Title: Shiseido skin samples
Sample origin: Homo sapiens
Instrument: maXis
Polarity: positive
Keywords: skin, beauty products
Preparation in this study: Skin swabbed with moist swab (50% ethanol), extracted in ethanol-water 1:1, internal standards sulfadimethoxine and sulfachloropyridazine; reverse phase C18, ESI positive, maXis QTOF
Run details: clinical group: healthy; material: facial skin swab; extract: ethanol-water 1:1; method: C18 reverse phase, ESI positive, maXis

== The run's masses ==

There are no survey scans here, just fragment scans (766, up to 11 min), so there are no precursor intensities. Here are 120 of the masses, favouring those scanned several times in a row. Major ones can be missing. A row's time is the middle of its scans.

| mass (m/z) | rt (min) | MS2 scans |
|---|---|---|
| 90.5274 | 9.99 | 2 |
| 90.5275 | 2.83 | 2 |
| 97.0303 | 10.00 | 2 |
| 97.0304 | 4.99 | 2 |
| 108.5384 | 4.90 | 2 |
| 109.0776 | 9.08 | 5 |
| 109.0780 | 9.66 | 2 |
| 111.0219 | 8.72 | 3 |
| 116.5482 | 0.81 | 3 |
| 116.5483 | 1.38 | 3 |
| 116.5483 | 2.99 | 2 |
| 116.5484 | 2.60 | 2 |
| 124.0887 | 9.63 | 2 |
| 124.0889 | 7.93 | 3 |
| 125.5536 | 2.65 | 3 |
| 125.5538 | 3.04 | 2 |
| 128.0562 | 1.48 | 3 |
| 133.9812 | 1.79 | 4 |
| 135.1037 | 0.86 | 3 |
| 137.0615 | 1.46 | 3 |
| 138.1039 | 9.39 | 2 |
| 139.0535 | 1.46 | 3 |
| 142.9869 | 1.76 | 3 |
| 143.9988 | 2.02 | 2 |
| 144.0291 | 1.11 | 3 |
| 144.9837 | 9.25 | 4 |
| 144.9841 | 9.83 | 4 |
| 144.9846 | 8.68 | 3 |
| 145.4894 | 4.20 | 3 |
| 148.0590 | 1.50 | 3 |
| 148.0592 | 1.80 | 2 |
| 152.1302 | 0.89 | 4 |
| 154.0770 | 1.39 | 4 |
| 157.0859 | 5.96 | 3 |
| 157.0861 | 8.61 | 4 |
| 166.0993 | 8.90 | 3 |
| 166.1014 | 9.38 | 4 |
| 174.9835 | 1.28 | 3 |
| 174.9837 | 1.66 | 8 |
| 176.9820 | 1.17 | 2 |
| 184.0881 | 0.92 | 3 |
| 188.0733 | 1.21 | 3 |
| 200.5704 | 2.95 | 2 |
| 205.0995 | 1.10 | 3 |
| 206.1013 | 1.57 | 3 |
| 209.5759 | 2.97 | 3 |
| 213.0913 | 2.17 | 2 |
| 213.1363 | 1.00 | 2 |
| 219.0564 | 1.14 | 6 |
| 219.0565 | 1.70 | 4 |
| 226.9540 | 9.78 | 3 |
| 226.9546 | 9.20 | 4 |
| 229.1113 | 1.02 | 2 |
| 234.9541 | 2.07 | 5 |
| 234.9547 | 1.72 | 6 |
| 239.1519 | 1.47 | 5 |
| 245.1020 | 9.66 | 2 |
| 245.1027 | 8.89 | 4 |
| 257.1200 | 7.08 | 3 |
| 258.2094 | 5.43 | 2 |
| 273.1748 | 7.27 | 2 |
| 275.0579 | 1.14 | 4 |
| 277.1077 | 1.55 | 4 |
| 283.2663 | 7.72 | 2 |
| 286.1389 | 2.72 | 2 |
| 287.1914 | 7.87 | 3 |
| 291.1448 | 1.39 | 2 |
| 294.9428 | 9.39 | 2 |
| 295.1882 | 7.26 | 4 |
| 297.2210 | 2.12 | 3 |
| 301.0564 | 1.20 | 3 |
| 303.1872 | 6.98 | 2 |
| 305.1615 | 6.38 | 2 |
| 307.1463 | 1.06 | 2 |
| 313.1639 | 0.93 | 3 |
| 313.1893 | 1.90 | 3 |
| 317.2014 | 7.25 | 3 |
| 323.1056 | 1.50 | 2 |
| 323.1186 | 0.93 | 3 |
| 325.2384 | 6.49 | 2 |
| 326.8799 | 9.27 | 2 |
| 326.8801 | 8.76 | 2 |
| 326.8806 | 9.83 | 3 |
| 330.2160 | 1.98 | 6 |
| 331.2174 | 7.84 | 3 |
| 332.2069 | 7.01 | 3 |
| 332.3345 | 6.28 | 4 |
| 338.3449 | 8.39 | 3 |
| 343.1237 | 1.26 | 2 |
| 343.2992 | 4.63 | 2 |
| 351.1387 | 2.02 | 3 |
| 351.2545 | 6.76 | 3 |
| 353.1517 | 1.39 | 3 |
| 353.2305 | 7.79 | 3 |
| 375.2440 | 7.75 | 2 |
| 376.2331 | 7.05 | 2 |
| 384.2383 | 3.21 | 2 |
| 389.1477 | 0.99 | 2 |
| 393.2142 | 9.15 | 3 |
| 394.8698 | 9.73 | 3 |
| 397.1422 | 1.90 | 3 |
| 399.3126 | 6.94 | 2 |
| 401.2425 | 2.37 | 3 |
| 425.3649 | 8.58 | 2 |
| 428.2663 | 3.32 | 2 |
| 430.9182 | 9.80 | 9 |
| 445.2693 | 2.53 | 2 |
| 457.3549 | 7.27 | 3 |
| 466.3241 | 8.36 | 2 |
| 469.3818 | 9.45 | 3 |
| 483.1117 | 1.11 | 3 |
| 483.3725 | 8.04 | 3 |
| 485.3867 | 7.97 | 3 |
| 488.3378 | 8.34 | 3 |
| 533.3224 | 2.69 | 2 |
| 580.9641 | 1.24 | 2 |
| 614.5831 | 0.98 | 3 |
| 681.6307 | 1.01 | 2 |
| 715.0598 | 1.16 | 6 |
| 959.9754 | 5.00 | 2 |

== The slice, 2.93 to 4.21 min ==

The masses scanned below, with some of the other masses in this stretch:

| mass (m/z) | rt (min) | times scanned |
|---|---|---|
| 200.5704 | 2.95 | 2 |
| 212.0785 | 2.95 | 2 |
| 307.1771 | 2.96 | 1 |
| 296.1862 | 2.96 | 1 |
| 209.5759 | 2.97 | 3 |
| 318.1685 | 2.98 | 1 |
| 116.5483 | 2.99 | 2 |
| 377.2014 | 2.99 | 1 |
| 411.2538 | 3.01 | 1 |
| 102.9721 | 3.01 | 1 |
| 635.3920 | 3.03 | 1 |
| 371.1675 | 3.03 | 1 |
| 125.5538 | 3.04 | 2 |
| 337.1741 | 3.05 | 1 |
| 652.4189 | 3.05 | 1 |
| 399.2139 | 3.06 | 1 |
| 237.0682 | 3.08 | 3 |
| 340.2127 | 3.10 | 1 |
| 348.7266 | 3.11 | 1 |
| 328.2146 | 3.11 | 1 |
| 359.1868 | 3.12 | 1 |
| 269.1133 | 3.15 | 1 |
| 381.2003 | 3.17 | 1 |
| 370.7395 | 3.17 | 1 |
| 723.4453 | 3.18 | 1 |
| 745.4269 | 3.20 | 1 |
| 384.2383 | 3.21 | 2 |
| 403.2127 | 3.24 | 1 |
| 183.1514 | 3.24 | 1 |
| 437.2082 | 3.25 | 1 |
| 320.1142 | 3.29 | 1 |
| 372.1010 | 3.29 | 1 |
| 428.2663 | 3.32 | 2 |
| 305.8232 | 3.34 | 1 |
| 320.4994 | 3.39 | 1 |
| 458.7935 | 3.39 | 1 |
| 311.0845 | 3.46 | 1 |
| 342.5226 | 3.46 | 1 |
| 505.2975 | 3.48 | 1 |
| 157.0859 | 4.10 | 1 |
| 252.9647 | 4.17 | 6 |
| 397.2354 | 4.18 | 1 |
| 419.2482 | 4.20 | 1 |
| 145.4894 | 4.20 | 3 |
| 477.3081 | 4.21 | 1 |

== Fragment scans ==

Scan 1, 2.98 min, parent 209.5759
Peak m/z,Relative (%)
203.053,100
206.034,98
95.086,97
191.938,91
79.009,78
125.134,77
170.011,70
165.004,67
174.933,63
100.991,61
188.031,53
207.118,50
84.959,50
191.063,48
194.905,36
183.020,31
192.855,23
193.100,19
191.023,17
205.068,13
No confident match or formula.

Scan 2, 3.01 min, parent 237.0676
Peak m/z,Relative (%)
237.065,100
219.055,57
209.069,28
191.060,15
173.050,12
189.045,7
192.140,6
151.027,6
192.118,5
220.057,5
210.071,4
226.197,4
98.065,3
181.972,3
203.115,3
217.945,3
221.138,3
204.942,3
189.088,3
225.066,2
Best ion formula, uncertain: C14H9N2O2+. A better scan would help confirm this.
Fragment ions: 191.060 = C13H7N2+ loss of CH2O2 | 209.069 = C13H9N2O+ loss of CO | 237.065 = precursor

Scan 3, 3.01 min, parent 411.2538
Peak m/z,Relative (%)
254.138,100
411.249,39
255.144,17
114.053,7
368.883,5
Likely formula C21H34N2O6 ([M+H]+, ion C21H35N2O6+). A better scan would help confirm this.
Fragment ions: 114.053 = C5H8NO2+ | 254.138 = C13H20NO4+ | 411.249 = precursor
Candidates for C21H34N2O6 [M+H]+, with the chance of each: O=C(CCCC(=O)NCC1CCC(C(=O)O)CC1)NCC1CCC(C(=O)O)CC1 (in silico) (0.12) | not listed (0.88)

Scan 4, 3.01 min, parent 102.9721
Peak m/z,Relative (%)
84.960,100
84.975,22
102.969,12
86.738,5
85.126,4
Reads as inorganic or metal-containing ion. A better scan would help confirm this.

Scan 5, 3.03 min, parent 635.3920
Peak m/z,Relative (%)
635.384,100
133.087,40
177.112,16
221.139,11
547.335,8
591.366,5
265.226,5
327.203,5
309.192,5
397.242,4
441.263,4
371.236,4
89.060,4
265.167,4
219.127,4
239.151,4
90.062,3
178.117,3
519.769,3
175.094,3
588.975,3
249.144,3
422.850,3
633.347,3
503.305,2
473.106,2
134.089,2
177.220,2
Likely HO-PEG14-OH, OCCOCCOCCOCCOCCOCCOCCOCCOCCOCCOCCOCCOCCOCCO (C28H58O15, [M+H]+). A better scan would help confirm this.
Fragment ions: 89.060 = C4H9O2+ | 133.087 = C6H13O3+ | 177.112 = C8H17O4+ | 221.139 = C10H21O5+ | 239.151 = C10H23O6+ | 265.167 = C12H25O6+ | 309.192 = C14H29O7+ | 327.203 = C14H31O8+ | 397.242 = C18H37O9+ | 503.305 = C22H47O12+ | 547.335 = C24H51O13+ loss of C4H8O2 | 591.366 = C26H55O14+ loss of C2H4O | 635.384 = precursor
Candidates for C28H58O15 [M+H]+, with the chance of each: HO-PEG14-OH, OCCOCCOCCOCCOCCOCCOCCOCCOCCOCCOCCOCCOCCOCCO (0.72) | not listed (0.28)

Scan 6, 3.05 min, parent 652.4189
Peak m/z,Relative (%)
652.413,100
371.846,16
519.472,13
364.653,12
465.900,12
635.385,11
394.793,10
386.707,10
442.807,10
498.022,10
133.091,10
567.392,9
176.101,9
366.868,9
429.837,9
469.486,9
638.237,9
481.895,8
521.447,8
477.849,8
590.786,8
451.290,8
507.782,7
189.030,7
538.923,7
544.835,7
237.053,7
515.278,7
Elutes with scan 5, and the two masses fit one molecule, C28H58O15, as [M+H]+ there and [M+NH4]+ here. So this ion is probably C28H62NO15+.

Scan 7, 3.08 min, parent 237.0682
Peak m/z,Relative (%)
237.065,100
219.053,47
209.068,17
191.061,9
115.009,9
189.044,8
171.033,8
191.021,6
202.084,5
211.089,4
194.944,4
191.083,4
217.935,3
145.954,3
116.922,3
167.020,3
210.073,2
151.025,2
Best ion formula, uncertain: C14H9N2O2+. A better scan would help confirm this.

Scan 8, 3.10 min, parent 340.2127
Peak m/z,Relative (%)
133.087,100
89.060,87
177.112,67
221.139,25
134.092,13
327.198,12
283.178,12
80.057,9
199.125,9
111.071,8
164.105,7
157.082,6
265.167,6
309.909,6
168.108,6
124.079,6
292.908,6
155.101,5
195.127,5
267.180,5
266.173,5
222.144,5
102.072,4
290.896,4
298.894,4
Fragments with one fitting formula: 89.060 C4H9O2+. Tentative formulas, best first: C18H30NO5+, score 0.58.

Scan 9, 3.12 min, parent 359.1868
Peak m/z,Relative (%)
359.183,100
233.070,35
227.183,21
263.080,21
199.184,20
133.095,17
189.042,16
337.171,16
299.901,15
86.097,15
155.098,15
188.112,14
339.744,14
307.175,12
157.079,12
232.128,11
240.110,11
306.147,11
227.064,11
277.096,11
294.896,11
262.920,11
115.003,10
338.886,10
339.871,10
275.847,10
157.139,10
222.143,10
Fragments with one fitting formula: 115.003 C4H3O4+, 86.097 C5H12N+.

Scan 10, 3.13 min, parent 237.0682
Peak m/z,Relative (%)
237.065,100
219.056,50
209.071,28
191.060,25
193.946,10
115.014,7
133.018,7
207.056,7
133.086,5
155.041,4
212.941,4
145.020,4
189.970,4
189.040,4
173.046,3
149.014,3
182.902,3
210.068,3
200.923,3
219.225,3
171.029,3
Best ion formula, uncertain: C14H9N2O2+. A better scan would help confirm this.
Fragment ions: 191.060 = C13H7N2+ loss of CH2O2 | 207.056 = C13H7N2O+ loss of CH2O | 209.071 = C13H9N2O+ loss of CO | 237.065 = precursor

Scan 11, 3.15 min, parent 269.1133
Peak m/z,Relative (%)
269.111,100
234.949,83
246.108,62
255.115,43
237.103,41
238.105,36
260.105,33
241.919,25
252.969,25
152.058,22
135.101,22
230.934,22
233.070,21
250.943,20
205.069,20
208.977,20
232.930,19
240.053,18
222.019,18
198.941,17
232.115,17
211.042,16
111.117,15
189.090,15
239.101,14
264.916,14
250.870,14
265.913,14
Mass differences fit CH2O to 239.101. Fragments with one fitting formula: 135.101 C6H15O3+, 111.117 C8H15+.

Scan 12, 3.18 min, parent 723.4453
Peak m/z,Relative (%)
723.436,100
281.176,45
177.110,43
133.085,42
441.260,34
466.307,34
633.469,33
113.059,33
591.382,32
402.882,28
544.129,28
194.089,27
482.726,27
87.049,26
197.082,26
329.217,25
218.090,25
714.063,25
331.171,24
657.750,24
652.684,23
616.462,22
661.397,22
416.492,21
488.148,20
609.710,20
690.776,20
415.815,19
Best ion formula, uncertain: C32H67O17+. A better scan would help confirm this. Much of the strong signal is not assigned to this ion.

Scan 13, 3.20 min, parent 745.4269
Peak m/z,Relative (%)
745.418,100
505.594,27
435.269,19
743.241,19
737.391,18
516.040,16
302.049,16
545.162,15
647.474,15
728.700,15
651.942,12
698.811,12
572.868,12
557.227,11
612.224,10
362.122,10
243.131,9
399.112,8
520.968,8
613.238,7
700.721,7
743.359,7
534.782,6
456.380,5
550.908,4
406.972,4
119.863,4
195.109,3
Best ion formula, uncertain: C32H66NaO17+. This ion alone may not settle the call. Much of the strong signal is not assigned to this ion.

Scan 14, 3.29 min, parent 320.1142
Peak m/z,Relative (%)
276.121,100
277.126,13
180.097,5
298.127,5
Best ion formula, uncertain: C14H19NNaO6+.
Fragment ions: 276.121 = C13H19NNaO4+ loss of CO2

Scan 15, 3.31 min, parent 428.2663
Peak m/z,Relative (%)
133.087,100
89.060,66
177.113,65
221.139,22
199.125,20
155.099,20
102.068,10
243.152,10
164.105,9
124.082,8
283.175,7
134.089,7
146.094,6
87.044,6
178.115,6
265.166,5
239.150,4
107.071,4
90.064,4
Fragments with one fitting formula: 89.060 C4H9O2+, 87.044 C4H7O2+.

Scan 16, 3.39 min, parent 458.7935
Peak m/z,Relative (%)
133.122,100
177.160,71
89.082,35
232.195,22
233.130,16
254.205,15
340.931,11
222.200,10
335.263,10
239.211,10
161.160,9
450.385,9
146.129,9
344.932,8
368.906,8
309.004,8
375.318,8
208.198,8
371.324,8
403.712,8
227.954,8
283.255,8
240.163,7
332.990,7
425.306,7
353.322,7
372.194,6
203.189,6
Fragments with one fitting formula: 146.129 C6H16N3O+, 133.122 C7H17O2+.

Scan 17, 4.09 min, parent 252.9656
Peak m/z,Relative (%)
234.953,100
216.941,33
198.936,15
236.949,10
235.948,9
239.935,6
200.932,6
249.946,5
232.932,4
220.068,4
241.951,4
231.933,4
Reads as inorganic or metal-containing ion.

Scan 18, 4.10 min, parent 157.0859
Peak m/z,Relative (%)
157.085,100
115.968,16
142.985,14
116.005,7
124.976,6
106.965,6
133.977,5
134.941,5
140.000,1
Reads as inorganic or metal-containing ion.

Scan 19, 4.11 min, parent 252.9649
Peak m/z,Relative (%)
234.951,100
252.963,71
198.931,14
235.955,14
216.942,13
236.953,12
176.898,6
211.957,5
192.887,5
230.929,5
Reads as inorganic or metal-containing ion.

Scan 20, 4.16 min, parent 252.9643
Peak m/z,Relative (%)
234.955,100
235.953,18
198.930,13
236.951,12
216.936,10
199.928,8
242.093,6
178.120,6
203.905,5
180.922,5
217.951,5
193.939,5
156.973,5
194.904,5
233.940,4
Reads as inorganic or metal-containing ion.

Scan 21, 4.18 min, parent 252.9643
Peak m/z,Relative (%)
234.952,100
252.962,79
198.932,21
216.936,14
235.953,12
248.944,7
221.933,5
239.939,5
Reads as inorganic or metal-containing ion.

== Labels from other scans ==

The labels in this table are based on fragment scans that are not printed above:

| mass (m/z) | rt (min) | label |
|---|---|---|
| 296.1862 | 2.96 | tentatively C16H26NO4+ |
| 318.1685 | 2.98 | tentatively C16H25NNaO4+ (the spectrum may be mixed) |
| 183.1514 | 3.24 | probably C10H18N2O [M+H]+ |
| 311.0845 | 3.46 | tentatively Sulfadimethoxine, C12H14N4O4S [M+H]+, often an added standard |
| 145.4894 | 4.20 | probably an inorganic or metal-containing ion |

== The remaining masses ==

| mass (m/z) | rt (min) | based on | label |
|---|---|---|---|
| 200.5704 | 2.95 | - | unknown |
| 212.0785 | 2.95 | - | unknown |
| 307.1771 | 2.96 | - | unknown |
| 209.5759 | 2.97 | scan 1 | unknown |
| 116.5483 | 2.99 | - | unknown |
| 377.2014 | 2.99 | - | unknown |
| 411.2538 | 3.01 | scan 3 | probably C21H34N2O6 [M+H]+ |
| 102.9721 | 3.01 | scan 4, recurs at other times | probably an inorganic or metal-containing ion (perhaps background, or a peak's tail) |
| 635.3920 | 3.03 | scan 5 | likely HO-PEG14-OH, C28H58O15 [M+H]+, usually a lab contaminant |
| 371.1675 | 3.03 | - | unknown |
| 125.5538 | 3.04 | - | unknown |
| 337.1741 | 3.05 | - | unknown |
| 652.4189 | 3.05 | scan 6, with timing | probably [M+NH4]+ of the molecule that gives 635.3920 (likely HO-PEG14-OH), usually a lab contaminant |
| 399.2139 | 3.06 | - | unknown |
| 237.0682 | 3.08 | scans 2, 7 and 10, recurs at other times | tentatively C14H9N2O2+ (perhaps background, or a peak's tail) |
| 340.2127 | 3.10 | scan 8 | unknown |
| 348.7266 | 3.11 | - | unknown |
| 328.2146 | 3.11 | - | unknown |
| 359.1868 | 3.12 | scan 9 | unknown |
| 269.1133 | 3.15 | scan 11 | unknown |
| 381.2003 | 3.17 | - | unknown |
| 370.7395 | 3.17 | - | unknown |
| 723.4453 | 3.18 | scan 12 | tentatively C32H67O17+ (the spectrum may be mixed) |
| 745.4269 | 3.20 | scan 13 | tentatively C32H66NaO17+ (the spectrum may be mixed) |
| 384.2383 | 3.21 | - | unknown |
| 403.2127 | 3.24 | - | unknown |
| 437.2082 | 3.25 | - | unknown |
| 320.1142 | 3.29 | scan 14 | tentatively C14H19NNaO6+ |
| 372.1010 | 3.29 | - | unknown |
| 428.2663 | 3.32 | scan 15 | unknown |
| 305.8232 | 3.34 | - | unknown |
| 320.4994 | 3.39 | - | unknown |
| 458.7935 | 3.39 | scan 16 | unknown |
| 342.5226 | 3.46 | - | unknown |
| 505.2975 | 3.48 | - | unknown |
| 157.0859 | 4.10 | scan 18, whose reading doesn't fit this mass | unknown |
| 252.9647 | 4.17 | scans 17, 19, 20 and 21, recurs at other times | probably an inorganic or metal-containing ion (perhaps background, or a peak's tail) |
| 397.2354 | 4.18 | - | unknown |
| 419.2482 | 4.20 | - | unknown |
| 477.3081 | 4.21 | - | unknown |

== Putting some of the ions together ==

- At 3.03 min, 2 masses probably come from one molecule, likely HO-PEG14-OH (C28H58O15), usually a lab contaminant: 635.3920 [M+H]+ and 652.4189 [M+NH4]+.